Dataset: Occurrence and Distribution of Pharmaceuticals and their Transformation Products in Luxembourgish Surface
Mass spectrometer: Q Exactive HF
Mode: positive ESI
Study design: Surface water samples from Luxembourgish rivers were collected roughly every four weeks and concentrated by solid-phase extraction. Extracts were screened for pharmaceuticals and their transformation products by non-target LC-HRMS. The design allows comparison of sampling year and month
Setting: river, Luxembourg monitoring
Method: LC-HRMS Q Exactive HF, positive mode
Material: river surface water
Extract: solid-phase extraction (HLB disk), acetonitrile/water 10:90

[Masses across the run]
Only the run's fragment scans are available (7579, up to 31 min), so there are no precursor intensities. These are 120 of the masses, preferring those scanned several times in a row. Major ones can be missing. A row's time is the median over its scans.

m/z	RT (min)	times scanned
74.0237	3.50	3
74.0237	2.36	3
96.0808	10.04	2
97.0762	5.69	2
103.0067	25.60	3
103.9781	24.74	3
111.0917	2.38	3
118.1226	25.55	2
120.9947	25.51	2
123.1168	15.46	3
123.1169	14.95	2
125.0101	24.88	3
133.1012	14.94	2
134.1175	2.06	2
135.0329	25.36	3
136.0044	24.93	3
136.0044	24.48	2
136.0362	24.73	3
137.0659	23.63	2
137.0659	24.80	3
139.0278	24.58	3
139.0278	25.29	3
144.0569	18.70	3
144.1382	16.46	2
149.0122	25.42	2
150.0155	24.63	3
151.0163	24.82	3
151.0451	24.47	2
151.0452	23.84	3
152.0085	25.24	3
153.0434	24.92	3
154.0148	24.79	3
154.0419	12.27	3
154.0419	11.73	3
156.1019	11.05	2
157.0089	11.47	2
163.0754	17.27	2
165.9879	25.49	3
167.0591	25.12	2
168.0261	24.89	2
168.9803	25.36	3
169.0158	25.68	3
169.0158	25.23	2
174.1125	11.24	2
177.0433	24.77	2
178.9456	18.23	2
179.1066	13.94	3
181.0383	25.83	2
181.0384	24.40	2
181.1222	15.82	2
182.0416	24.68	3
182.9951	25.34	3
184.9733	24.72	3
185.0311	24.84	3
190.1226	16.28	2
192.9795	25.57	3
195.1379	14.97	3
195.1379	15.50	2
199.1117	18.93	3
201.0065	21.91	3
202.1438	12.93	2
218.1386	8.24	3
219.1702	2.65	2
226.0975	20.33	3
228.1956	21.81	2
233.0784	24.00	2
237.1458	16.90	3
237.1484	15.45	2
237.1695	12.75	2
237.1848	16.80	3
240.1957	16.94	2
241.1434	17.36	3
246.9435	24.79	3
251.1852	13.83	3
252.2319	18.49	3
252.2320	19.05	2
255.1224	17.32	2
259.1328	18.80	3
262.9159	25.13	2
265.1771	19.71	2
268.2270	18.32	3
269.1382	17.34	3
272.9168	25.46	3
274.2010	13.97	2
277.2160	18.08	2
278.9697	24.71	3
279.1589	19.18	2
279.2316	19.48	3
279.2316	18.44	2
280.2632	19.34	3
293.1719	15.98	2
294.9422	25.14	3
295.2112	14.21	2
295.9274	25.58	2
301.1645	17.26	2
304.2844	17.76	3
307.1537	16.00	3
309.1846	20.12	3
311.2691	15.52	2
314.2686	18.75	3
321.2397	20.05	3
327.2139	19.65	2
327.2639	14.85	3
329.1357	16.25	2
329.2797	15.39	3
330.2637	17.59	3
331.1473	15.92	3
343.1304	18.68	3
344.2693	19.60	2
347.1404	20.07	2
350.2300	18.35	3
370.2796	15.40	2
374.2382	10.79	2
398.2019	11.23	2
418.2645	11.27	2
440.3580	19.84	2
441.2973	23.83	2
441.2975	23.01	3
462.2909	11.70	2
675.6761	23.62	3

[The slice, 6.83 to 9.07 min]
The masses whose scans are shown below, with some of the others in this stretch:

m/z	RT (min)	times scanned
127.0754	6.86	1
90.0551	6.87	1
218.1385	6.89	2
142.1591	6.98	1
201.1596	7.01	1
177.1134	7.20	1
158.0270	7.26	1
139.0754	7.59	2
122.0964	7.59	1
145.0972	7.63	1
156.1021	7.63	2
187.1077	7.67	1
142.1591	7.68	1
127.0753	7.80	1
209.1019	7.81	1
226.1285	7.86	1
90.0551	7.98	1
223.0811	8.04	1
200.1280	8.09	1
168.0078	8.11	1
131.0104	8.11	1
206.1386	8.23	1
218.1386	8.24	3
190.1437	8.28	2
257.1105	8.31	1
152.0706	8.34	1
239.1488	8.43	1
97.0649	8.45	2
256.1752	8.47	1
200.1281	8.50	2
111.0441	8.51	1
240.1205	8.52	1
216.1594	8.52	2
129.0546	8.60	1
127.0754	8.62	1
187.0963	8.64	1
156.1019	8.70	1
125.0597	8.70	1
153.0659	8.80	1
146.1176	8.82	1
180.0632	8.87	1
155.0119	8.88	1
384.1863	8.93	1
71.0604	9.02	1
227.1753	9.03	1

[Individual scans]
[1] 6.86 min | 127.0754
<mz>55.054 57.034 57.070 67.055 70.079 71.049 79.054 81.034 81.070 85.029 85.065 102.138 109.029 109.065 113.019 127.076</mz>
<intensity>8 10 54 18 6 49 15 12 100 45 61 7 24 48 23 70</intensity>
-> Ion formula C7H11O2+; adduct and structure open. Confidence 1.00.

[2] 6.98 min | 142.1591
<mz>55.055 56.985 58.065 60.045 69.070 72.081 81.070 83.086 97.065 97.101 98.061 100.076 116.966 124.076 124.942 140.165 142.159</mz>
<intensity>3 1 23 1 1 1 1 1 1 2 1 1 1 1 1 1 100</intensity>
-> Ion formula C9H20N+; adduct and structure open. Confidence 0.99.

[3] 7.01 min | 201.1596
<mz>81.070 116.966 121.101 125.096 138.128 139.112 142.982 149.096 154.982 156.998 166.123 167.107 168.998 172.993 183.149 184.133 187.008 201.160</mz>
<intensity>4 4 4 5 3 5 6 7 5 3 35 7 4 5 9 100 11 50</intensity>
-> Ion formula C10H21N2O2+; adduct and structure open. Confidence 0.99.

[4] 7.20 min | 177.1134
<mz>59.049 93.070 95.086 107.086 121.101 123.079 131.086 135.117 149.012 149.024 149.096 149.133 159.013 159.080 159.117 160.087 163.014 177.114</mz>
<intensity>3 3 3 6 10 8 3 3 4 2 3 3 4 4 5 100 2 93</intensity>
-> Ion C9H13N4+, likely [M+H]+ of C9H12N4; structure open. Confidence 0.75.

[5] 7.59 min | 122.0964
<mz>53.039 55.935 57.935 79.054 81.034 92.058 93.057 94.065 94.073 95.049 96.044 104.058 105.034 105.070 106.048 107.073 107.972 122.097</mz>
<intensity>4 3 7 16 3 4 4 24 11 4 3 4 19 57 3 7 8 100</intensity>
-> Peaks explained: 105.070 C8H9+, 94.065 C6H8N+, 79.054 C6H7+, 53.039 C4H5+. Ion C8H12N+, likely [M+H]+ of C8H11N; structure open. Confidence 0.97.
Chance of each structure for C8H11N [M+H]+: Phenethylamine, NCCc1ccccc1 (43%) | 4-ethylaniline, CCc1ccc(N)cc1 (5%) | 2,5-Xylidine, Cc1ccc(C)c(N)c1 (4%) | something else (48%)

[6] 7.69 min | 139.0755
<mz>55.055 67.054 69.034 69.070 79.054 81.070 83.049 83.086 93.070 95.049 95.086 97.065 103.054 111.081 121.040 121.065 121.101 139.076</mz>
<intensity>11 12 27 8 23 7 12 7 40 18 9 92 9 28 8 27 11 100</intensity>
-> Ion formula C8H11O2+; adduct and structure open. Confidence 1.00.

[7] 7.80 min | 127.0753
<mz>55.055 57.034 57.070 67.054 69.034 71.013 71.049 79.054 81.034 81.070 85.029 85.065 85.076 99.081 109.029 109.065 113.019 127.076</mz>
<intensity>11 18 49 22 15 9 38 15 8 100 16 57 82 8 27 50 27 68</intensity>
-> Ion C7H11O2+, likely [M+H]+ of C7H10O2; structure open. Confidence 0.84.

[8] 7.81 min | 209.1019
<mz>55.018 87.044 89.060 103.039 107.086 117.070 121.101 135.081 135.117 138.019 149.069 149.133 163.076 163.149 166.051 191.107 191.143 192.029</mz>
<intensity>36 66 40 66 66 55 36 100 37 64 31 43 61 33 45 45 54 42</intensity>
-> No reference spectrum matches. Formula: undetermined. Fragments with one fitting formula: 149.133 C11H17+, 103.039 C4H7O3+, 89.060 C4H9O2+, 87.044 C4H7O2+. Commonly read as 89.060 (polyethylene glycol unit), though other structures fit.

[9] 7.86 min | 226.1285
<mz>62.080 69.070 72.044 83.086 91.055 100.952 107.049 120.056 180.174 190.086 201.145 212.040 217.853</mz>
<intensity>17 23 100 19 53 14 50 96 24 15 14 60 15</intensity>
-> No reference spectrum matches. Formula: undetermined. Fragments with one fitting formula: 120.056 C6H6N3+.

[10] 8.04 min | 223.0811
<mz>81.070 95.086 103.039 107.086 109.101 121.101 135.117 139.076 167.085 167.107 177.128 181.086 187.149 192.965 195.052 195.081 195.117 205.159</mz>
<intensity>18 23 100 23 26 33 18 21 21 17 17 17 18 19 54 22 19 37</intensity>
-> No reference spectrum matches. Formula: undetermined. Fragments with one fitting formula: 107.086 C8H11+, 103.039 C4H7O3+.

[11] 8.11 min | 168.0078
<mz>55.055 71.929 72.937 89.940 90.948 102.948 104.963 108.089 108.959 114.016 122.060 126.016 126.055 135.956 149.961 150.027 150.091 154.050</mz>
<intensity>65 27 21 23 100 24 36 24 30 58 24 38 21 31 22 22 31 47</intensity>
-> Reads as inorganic or metal-containing ion. Confidence 0.80.

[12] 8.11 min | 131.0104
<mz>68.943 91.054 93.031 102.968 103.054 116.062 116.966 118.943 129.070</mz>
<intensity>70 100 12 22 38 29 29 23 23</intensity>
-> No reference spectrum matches. Formula: undetermined.

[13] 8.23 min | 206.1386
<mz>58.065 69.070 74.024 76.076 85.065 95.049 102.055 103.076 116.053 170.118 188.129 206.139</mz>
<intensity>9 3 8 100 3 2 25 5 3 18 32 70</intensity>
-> Neutral losses: H2O (water) to 188.129. [M+H]+, C9H19NO4, CC(C)(CO)C(O)C(=O)NCCCO, Dexpanthenol [level 2]. Belongs to Lipids and lipid-like molecules > Fatty Acyls.

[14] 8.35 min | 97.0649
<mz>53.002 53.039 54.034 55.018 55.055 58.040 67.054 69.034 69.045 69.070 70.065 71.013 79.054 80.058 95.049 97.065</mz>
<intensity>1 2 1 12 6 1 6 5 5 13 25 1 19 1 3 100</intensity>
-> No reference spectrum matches. Formula: undetermined. Precursor loses H2O to 79.054, CO to 69.070, C2H2O to 55.055, C3H6 to 55.018. Fragments with one fitting formula: 79.054 C6H7+, 69.070 C5H9+, 67.054 C5H7+, 55.055 C4H7+, 55.018 C3H3O+.

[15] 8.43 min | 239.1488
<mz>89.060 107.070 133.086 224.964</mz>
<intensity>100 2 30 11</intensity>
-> Likely pentaethylene glycol, OCCOCCOCCOCCOCCO (C10H22O6, [M+H]+). Confidence 0.90.
Chance of each structure for C10H22O6 [M+H]+: pentaethylene glycol, OCCOCCOCCOCCOCCO (90%) | something else (10%)

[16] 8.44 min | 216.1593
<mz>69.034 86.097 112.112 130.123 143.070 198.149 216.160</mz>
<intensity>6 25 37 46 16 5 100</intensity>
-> Ion C11H22NO3+, likely [M+H]+ of C11H21NO3; structure open. Confidence 0.99.
Chance of each structure for C11H21NO3 [M+H]+: [3-(butylamino)-2-hydroxypropyl] 2-methylprop-2-enoate, C=C(C)C(=O)OCC(O)CNCCCC (14%) | [3-(diethylamino)-2-hydroxypropyl] 2-methylprop-2-enoate, C=C(C)C(=O)OCC(O)CN(CC)CC (4%) | something else (82%)

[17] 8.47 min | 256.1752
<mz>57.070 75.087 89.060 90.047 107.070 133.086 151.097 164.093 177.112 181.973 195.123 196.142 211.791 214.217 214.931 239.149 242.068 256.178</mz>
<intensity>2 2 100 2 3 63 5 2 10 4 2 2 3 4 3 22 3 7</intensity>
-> Elutes with scan 15, and together they fit one molecule, C10H22O6, as [M+H]+ there and [M+NH4]+ here. Fragments: 239.149 C10H23O6+, 177.112 C8H17O4+, 133.086 C6H13O3+, 89.060 C4H9O2+. [M+NH4]+ of C10H22O6; probably pentaethylene glycol, OCCOCCOCCOCCOCCO or a near isomer. Confidence 0.73. Class: Organooxygen compounds.
Chance of each structure for C10H22O6 [M+NH4]+: pentaethylene glycol, OCCOCCOCCOCCOCCO (45%) | something else (55%)

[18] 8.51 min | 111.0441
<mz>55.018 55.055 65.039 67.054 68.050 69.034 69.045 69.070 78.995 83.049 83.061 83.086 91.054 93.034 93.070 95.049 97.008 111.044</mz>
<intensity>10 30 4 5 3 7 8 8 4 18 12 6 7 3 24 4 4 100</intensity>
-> Assigned product ions: 83.049 C5H7O+, 69.034 C4H5O+, 67.054 C5H7+, 65.039 C5H5+, 55.055 C4H7+, 55.018 C3H3O+. Ion C6H7O2+, likely [M+H]+ of C6H6O2; structure open.

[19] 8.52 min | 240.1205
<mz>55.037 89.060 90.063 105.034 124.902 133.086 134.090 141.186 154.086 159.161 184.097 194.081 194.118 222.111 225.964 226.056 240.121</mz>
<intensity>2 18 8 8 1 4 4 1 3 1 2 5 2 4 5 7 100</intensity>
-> Ion C10H19NNaO4+, likely [M+Na]+ of C10H19NO4; structure open. This ion alone may not settle the call. Confidence 0.92.

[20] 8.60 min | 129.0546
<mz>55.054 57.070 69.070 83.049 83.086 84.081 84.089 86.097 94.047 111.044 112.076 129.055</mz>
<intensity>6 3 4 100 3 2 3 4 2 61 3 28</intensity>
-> Ion formula C6H9O3+; adduct and structure open. Confidence 1.00.

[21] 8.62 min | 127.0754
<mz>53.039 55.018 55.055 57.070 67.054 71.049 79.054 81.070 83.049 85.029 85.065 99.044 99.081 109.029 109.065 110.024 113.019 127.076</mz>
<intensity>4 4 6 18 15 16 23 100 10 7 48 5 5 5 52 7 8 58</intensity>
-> Peaks explained: 109.065 C7H9O+, 81.070 C6H9+. Ion formula C7H11O2+; adduct and structure open. Confidence 1.00.

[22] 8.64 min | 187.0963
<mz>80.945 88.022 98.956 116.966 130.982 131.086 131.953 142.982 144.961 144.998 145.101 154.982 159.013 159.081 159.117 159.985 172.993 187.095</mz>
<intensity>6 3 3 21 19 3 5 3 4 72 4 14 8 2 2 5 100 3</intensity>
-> Tentative composition C9H15O4+. This ion alone may not settle the call. Much of the strong signal is not assigned to this ion.

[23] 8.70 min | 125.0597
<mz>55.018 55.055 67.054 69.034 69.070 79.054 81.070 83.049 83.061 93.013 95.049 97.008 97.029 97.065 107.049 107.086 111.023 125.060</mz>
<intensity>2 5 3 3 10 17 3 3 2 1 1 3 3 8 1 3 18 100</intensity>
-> Ion formula C7H9O2+; adduct and structure open. Confidence 1.00.

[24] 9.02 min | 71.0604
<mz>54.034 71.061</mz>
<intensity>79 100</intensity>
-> [M+H]+ of C3H6N2; a weak lead is Aminopropionitrile, N#CCCN or something close to it. Confidence 0.51. Class: Organonitrogen compounds.
Chance of each structure for C3H6N2 [M+H]+: Aminopropionitrile, N#CCCN (48%) | something else (52%)

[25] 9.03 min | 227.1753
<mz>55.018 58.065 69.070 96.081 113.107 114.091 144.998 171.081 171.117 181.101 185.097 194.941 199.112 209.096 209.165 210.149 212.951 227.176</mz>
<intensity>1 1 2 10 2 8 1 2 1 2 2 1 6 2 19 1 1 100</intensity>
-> Ion formula C12H23N2O2+; adduct and structure open. Confidence 0.99.

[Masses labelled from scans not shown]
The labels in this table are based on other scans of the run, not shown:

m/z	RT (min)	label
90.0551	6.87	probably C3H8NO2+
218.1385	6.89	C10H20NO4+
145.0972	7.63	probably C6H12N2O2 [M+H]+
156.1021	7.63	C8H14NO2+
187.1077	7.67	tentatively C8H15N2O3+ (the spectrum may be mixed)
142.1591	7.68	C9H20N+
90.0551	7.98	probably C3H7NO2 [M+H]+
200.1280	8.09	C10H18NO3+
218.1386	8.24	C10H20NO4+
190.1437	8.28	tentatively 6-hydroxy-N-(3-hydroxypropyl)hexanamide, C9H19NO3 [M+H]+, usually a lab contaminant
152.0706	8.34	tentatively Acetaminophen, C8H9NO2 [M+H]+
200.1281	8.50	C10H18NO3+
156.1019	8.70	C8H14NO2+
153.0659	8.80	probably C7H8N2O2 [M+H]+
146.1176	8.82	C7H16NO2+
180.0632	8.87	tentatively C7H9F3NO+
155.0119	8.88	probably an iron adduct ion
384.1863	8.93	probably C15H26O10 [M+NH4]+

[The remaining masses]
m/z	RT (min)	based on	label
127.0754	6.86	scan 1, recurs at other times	C7H11O2+ (perhaps background, or a peak's tail)
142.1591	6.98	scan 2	C9H20N+
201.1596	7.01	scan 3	C10H21N2O2+
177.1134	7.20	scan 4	probably C9H12N4 [M+H]+
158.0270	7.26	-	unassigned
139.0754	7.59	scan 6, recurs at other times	C8H11O2+ (perhaps background, or a peak's tail)
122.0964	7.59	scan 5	probably C8H11N [M+H]+
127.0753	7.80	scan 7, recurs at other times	probably C7H10O2 [M+H]+ (perhaps background, or a peak's tail)
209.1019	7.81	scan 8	unassigned
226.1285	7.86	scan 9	unassigned
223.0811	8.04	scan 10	unassigned
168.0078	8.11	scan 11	probably an inorganic or metal-containing ion
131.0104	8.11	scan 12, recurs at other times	unassigned (perhaps background, or a peak's tail)
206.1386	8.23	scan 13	putatively Dexpanthenol, C9H19NO4 [M+H]+
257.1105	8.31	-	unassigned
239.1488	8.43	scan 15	likely pentaethylene glycol, C10H22O6 [M+H]+, usually a lab contaminant
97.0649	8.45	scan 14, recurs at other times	unassigned (perhaps background, or a peak's tail)
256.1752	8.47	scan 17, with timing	probably [M+NH4]+ of the molecule that gives 239.1488 (likely pentaethylene glycol), usually a lab contaminant
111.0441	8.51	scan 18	probably C6H6O2 [M+H]+
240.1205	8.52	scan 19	probably C10H19NO4 [M+Na]+
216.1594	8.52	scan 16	probably C11H21NO3 [M+H]+
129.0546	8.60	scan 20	C6H9O3+
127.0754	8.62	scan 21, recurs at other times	C7H11O2+ (perhaps background, or a peak's tail)
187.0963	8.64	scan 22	tentatively C9H15O4+ (the spectrum may be mixed)
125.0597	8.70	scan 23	C7H9O2+
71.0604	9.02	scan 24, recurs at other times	tentatively Aminopropionitrile or an isomer, C3H6N2 [M+H]+ (perhaps background, or a peak's tail)
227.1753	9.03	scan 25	C12H23N2O2+

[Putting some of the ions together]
- At 8.43 min, 2 masses probably come from one molecule, likely pentaethylene glycol (C10H22O6), usually a lab contaminant: 239.1488 [M+H]+ and 256.1752 [M+NH4]+.